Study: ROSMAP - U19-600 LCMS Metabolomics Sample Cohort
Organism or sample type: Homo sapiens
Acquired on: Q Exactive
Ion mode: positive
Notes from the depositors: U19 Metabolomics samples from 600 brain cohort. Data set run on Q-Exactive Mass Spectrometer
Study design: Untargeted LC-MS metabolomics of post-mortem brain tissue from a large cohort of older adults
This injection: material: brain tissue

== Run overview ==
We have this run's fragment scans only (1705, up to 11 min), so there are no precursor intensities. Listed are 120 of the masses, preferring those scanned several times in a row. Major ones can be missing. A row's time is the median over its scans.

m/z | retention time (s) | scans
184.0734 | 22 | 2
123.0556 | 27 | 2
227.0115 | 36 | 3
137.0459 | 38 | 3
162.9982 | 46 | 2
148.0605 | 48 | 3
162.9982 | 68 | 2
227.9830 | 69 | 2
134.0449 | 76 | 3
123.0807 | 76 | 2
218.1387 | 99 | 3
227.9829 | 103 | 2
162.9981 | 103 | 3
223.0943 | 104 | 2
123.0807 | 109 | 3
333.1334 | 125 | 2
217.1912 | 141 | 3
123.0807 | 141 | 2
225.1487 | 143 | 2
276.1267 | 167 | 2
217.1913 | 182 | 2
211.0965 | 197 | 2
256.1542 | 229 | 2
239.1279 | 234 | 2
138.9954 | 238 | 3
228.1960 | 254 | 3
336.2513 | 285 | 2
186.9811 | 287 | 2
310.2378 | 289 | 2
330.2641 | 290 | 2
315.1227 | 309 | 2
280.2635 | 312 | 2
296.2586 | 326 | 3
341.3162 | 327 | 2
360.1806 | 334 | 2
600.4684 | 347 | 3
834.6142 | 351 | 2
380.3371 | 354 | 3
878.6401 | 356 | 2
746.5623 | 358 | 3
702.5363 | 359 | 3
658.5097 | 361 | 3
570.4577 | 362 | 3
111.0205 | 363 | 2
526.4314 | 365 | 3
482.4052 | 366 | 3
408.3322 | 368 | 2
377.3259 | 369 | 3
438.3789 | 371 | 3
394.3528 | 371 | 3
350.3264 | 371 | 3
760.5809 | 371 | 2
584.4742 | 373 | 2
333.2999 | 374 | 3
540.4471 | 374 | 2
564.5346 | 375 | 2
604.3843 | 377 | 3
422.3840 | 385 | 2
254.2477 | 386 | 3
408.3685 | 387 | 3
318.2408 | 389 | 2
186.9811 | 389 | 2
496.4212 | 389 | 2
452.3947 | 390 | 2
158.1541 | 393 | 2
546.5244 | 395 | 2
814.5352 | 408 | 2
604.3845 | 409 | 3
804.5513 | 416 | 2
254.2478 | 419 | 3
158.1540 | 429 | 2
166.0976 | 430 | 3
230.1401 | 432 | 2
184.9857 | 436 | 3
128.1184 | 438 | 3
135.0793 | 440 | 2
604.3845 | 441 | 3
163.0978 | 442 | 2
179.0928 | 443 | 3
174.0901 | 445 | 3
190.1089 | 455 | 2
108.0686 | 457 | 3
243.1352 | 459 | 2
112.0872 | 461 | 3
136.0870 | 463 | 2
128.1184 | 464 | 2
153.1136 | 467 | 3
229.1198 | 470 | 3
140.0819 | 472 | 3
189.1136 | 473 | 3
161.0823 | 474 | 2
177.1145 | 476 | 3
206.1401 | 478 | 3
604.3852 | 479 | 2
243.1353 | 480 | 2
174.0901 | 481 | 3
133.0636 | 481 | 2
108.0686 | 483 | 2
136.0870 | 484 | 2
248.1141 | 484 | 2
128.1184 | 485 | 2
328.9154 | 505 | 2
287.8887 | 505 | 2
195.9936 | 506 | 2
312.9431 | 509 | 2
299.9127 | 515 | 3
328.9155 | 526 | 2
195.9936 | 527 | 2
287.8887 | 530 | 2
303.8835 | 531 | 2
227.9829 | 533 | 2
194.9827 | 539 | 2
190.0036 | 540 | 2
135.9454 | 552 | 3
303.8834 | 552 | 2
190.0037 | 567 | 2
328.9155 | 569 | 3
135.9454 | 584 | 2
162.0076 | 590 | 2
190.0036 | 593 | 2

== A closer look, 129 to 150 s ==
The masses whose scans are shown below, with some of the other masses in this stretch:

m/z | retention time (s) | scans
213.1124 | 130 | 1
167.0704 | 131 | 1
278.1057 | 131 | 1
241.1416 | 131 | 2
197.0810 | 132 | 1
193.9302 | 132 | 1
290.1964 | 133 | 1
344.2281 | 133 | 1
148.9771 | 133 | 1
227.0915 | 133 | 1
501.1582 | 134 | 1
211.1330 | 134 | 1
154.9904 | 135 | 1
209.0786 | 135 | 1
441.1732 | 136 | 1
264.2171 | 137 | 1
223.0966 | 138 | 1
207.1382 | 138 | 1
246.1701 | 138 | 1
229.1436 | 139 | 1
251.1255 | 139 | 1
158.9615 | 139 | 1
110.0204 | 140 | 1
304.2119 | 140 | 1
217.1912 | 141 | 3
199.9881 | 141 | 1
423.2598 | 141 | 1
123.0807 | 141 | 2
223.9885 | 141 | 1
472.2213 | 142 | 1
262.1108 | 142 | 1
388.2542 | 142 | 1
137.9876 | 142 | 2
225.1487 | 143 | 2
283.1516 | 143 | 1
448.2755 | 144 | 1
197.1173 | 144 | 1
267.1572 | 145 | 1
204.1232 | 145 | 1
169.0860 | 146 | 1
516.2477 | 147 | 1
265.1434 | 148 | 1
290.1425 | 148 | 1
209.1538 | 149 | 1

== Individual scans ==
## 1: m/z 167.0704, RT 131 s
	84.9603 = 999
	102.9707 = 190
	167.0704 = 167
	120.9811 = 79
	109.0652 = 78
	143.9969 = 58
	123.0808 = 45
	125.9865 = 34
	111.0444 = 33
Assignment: Composition C9H11O3+; not identified further. May be an in-source fragment. Some main peaks are unassigned, so the spectrum may be mixed.

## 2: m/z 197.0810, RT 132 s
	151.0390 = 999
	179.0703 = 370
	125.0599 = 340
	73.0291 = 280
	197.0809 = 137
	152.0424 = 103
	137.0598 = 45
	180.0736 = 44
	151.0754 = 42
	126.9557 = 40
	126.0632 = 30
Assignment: Tentatively beta-Hydroxypropiovanillone, COc1cc(C(=O)CCO)ccc1O (C10H12O4, [M+H]+). Class: Organooxygen compounds.
Fragment ions:
- 73.0291 = C3H5O2+ loss of C7H8O2
- 125.0599 = C7H9O2+ loss of C3H4O2
- 137.0598 = C8H9O2+ loss of C2H4O2
- 151.0390 = C8H7O3+ loss of C2H6O
- 151.0754 = C9H11O2+ loss of CH2O2
- 179.0703 = C10H11O3+ loss of H2O
- 197.0809 = C10H13O4+ precursor
Ranked candidates for C10H12O4 [M+H]+:
- beta-Hydroxypropiovanillone, COc1cc(C(=O)CCO)ccc1O 0.57
- 3-hydroxy-1-(3-hydroxy-4-methoxyphenyl)propan-1-one, COc1ccc(C(=O)CCO)cc1O 0.03
- other 0.40

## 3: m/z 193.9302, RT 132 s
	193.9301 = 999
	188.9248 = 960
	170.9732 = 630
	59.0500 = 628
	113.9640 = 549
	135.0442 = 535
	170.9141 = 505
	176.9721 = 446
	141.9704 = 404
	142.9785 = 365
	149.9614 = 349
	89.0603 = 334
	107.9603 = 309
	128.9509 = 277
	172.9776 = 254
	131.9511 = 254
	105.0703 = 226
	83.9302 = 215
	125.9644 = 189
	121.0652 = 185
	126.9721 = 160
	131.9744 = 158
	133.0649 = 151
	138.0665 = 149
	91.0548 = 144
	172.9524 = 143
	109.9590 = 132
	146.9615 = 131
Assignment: Reads as inorganic or metal-containing ion.

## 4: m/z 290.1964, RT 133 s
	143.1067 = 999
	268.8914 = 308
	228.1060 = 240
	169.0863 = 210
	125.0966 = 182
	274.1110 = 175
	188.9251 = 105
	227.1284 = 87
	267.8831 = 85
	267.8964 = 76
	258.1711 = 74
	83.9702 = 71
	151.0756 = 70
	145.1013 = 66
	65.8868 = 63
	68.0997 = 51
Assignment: Tentative composition C14H28NO5+.
Fragment ions:
- 125.0966 = C8H13O+ loss of C6H15NO4
- 143.1067 = C8H15O2+ loss of C6H13NO3
- 145.1013 = C11H13+
- 151.0756 = C9H11O2+
- 227.1284 = C12H19O4+
- 258.1711 = C13H24NO4+ loss of CH4O

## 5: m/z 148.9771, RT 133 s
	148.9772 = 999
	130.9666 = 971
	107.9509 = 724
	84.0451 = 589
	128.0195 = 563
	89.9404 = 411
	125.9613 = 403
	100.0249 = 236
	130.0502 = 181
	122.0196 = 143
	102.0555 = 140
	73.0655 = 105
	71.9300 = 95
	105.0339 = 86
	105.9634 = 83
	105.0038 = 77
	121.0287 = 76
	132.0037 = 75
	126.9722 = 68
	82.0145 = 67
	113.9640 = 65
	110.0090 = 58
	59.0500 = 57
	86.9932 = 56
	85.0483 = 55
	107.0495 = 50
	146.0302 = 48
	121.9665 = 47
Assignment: Reads as inorganic or metal-containing ion.

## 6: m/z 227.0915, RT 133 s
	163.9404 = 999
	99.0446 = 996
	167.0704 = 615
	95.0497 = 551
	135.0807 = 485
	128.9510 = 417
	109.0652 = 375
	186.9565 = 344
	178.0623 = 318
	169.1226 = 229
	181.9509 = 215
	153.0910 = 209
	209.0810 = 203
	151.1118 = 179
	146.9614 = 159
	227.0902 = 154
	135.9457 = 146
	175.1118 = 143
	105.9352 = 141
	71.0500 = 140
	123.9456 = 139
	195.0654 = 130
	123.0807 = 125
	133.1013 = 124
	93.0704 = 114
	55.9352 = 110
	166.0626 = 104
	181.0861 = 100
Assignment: Tentative composition C11H15O5+.
Fragment ions:
- 71.0500 = C4H7O+ loss of C7H8O4
- 93.0704 = C7H9+ loss of C4H6O5
- 95.0497 = C6H7O+ loss of C5H8O4
- 99.0446 = C5H7O2+ loss of C6H8O3
- 109.0652 = C7H9O+ loss of C4H6O4
- 123.0807 = C8H11O+ loss of C3H4O4
- 135.0807 = C9H11O+ loss of C2H4O4
- 153.0910 = C9H13O2+ loss of C2H2O3
- 166.0626 = C9H10O3+•
- 167.0704 = C9H11O3+ loss of C2H4O2
- 178.0623 = C10H10O3+•
- 181.0861 = C10H13O3+ loss of CH2O2
- 195.0654 = C10H11O4+ loss of CH4O
- 209.0810 = C11H13O4+ loss of H2O
- 227.0902 = C11H15O5+ precursor

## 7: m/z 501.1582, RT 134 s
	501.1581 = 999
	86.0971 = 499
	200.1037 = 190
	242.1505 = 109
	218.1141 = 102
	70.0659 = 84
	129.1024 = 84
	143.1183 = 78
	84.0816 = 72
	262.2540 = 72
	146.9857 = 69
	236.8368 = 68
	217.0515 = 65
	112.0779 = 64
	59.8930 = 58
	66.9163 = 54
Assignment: Fragments with one fitting formula: 143.1183 C7H15N2O+, 129.1024 C6H13N2O+, 86.0971 C5H12N+.

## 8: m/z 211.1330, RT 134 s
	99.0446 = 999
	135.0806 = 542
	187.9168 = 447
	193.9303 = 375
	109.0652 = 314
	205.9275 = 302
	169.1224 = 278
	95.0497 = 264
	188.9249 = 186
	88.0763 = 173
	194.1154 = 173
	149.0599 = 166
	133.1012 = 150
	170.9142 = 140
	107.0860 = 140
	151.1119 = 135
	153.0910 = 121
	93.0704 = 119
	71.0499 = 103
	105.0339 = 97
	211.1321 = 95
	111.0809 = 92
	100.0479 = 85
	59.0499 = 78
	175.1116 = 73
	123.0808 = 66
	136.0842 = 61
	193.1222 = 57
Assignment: C12H19O3+; most likely C12H18O3 as [M+H]+. No structure assigned.
Fragment ions:
- 59.0499 = C3H7O+ loss of C9H12O2
- 71.0499 = C4H7O+ loss of C8H12O2
- 93.0704 = C7H9+ loss of C5H10O3
- 95.0497 = C6H7O+ loss of C6H12O2
- 99.0446 = C5H7O2+ loss of C7H12O
- 105.0339 = C7H5O+
- 107.0860 = C8H11+ loss of C4H8O3
- 109.0652 = C7H9O+ loss of C5H10O2
- 111.0809 = C7H11O+ loss of C5H8O2
- 123.0808 = C8H11O+ loss of C4H8O2
- 133.1012 = C10H13+ loss of C2H6O3
- 135.0806 = C9H11O+ loss of C3H8O2
- 149.0599 = C9H9O2+
- 151.1119 = C10H15O+ loss of C2H4O2
- 153.0910 = C9H13O2+ loss of C3H6O
- 169.1224 = C10H17O2+ loss of C2H2O
- 175.1116 = C12H15O+ loss of 2 H2O
- 193.1222 = C12H17O2+ loss of H2O
- 211.1321 = C12H19O3+ precursor

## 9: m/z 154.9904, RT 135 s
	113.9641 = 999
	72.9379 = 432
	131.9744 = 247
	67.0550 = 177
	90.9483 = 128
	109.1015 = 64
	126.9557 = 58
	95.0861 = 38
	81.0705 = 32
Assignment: Reads as inorganic or metal-containing ion.

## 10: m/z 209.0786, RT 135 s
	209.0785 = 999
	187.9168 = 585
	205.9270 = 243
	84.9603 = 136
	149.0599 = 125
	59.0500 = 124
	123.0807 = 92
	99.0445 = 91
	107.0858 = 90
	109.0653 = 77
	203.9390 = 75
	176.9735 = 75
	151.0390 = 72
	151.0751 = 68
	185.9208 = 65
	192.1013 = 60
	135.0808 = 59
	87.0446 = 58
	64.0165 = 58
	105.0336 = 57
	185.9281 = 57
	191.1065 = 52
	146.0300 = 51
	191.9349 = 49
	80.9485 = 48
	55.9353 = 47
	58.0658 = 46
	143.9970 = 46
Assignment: Tentative composition C9H14NaO4+. This scan alone may not settle the call.

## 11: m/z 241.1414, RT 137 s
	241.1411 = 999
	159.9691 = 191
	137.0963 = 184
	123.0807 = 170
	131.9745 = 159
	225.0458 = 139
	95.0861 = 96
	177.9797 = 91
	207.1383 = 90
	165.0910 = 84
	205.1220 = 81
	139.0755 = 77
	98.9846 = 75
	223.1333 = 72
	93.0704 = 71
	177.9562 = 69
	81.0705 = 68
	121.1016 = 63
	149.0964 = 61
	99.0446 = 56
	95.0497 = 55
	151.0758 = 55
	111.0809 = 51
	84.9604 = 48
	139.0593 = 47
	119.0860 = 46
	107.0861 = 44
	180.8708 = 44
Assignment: Precursor loses 2 H2O to 205.1220.

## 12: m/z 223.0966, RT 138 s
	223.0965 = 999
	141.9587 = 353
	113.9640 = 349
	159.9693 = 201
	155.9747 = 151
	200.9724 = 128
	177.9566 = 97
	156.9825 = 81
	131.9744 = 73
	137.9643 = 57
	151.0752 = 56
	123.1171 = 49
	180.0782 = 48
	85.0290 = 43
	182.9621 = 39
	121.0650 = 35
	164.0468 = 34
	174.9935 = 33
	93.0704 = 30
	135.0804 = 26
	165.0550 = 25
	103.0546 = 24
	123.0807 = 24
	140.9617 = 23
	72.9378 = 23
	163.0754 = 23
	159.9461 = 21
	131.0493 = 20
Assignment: Tentative composition C12H15O4+. This spectrum alone may not be enough to confirm it. Some main peaks are unassigned, so the spectrum may be mixed.

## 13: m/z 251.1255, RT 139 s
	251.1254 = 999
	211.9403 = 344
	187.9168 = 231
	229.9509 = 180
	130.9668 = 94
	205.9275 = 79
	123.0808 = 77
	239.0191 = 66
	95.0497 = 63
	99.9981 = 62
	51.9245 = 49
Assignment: Tentative composition C12H20NaO4+. This scan alone may not settle the call.

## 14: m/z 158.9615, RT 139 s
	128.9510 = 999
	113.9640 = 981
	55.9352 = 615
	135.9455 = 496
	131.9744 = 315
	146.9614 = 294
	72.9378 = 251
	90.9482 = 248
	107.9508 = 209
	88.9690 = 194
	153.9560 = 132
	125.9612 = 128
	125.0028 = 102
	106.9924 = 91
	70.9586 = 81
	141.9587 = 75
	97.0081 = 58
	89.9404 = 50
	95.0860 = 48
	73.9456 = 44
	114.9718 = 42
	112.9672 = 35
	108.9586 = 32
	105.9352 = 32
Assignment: Reads as salt cluster ion.

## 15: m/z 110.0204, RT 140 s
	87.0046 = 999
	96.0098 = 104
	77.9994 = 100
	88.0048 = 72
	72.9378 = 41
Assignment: Reads as inorganic or metal-containing ion. This scan alone may not settle the call.

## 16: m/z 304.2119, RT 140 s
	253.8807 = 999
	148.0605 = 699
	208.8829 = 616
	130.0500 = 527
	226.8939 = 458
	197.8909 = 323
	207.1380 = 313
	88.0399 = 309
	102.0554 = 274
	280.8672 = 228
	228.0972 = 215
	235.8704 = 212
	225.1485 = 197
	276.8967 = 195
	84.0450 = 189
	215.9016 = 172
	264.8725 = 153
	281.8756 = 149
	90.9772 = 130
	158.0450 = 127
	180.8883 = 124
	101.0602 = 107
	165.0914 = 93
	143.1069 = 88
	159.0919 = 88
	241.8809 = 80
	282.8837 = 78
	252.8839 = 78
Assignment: Tentative composition C15H30NO5+. This scan alone may not settle the call. Some main peaks are unassigned, so the spectrum may be mixed.

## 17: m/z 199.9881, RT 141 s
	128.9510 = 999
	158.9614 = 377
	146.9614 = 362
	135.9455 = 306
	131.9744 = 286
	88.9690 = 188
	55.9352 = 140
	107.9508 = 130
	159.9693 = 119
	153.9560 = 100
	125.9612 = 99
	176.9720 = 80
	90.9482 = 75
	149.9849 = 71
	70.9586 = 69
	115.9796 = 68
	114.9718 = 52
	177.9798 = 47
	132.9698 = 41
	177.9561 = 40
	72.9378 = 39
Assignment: Reads as inorganic or metal-containing ion.

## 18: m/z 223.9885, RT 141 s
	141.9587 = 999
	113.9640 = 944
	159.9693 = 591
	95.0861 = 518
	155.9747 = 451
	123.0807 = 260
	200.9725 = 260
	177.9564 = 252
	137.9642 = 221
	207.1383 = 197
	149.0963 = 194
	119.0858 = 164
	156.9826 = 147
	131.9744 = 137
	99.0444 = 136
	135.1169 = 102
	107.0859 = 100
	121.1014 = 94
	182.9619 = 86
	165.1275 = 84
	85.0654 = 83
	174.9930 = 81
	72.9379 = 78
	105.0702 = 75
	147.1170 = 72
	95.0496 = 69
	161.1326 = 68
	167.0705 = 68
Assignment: Reads as inorganic or metal-containing ion. This scan alone may not settle the call.

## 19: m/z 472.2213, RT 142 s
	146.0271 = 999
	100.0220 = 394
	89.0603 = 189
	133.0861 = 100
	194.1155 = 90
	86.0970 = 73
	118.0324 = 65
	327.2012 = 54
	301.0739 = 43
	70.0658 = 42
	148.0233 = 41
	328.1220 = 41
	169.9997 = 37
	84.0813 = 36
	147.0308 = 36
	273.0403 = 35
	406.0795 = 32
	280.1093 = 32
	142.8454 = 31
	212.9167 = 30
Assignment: Fragments with one fitting formula: 133.0861 C6H13O3+, 89.0603 C4H9O2+, 86.0970 C5H12N+.

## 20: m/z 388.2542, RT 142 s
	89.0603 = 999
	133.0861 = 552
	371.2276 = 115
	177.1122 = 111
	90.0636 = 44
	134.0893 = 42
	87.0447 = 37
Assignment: [M+NH4]+ of C16H34O9, probably Octaethylene glycol, OCCOCCOCCOCCOCCOCCOCCOCCO. Class: Organooxygen compounds.
Fragment ions:
- 89.0603 = C4H9O2+ (piece *CCOCCO)
- 133.0861 = C6H13O3+ (piece *CCOCCOCCO)
- 177.1122 = C8H17O4+ (piece *CCOCCOCCOCCO)
- 371.2276 = C16H35O9+ loss of NH3
Ranked candidates for C16H34O9 [M+NH4]+:
- Octaethylene glycol, OCCOCCOCCOCCOCCOCCOCCOCCO 0.89
- other 0.11

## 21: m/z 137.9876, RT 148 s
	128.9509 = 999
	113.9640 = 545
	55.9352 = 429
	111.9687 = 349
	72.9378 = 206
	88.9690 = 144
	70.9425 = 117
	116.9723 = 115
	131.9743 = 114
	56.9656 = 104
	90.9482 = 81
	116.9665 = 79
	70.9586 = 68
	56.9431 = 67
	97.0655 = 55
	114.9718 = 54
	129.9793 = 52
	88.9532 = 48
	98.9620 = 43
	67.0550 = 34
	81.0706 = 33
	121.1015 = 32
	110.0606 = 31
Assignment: Reads as inorganic or metal-containing ion.

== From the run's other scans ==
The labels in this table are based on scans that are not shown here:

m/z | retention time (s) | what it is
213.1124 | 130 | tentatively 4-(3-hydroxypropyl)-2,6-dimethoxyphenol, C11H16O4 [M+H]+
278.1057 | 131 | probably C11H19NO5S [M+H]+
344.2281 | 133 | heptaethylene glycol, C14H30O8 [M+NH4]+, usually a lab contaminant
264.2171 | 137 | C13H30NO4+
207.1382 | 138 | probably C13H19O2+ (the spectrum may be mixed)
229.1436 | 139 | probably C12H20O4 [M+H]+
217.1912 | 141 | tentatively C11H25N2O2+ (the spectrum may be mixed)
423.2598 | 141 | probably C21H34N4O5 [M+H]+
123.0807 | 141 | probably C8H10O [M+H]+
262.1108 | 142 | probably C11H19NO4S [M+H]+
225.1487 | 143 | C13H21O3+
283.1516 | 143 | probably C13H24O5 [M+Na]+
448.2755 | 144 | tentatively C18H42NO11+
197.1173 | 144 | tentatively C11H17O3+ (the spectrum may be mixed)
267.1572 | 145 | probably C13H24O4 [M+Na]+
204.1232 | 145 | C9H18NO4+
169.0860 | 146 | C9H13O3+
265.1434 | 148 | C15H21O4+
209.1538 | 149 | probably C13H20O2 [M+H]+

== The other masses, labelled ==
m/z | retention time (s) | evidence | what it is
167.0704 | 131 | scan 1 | probably C9H11O3+ (the spectrum may be mixed)
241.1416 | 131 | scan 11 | no label
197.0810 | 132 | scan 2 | tentatively beta-Hydroxypropiovanillone, C10H12O4 [M+H]+
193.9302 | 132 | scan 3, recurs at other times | probably an inorganic or metal-containing ion (perhaps background, or a peak's tail)
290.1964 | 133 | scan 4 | tentatively C14H28NO5+
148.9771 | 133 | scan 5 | probably an inorganic or metal-containing ion
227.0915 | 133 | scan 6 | tentatively C11H15O5+
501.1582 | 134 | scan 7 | no label
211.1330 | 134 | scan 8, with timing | probably [M+H-H2O]+ of the molecule that gives 229.1436 (C12H20O4)
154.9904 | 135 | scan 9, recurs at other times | probably an inorganic or metal-containing ion (perhaps background, or a peak's tail)
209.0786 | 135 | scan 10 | tentatively C9H14NaO4+
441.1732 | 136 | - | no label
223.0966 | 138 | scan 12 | tentatively C12H15O4+ (the spectrum may be mixed)
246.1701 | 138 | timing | probably [M+NH4]+ of the molecule that gives 229.1436 (C12H20O4)
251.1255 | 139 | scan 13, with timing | probably [M+Na]+ of the molecule that gives 229.1436 (C12H20O4)
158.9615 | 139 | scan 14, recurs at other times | probably a salt cluster ion (perhaps background, or a peak's tail)
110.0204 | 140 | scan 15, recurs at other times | probably an inorganic or metal-containing ion (perhaps background, or a peak's tail)
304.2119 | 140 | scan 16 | tentatively C15H30NO5+ (the spectrum may be mixed)
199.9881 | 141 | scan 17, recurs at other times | probably an inorganic or metal-containing ion (perhaps background, or a peak's tail)
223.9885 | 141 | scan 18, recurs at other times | probably an inorganic or metal-containing ion (perhaps background, or a peak's tail)
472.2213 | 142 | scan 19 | no label
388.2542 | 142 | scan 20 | likely Octaethylene glycol, C16H34O9 [M+NH4]+, usually a lab contaminant
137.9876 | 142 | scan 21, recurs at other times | probably an inorganic or metal-containing ion (perhaps background, or a peak's tail)
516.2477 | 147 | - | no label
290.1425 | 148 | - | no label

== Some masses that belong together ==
- At 139 s, 4 masses probably come from one molecule, C12H20O4: 229.1436 [M+H]+, 251.1255 [M+Na]+, 246.1701 [M+NH4]+ and 211.1330 [M+H-H2O]+.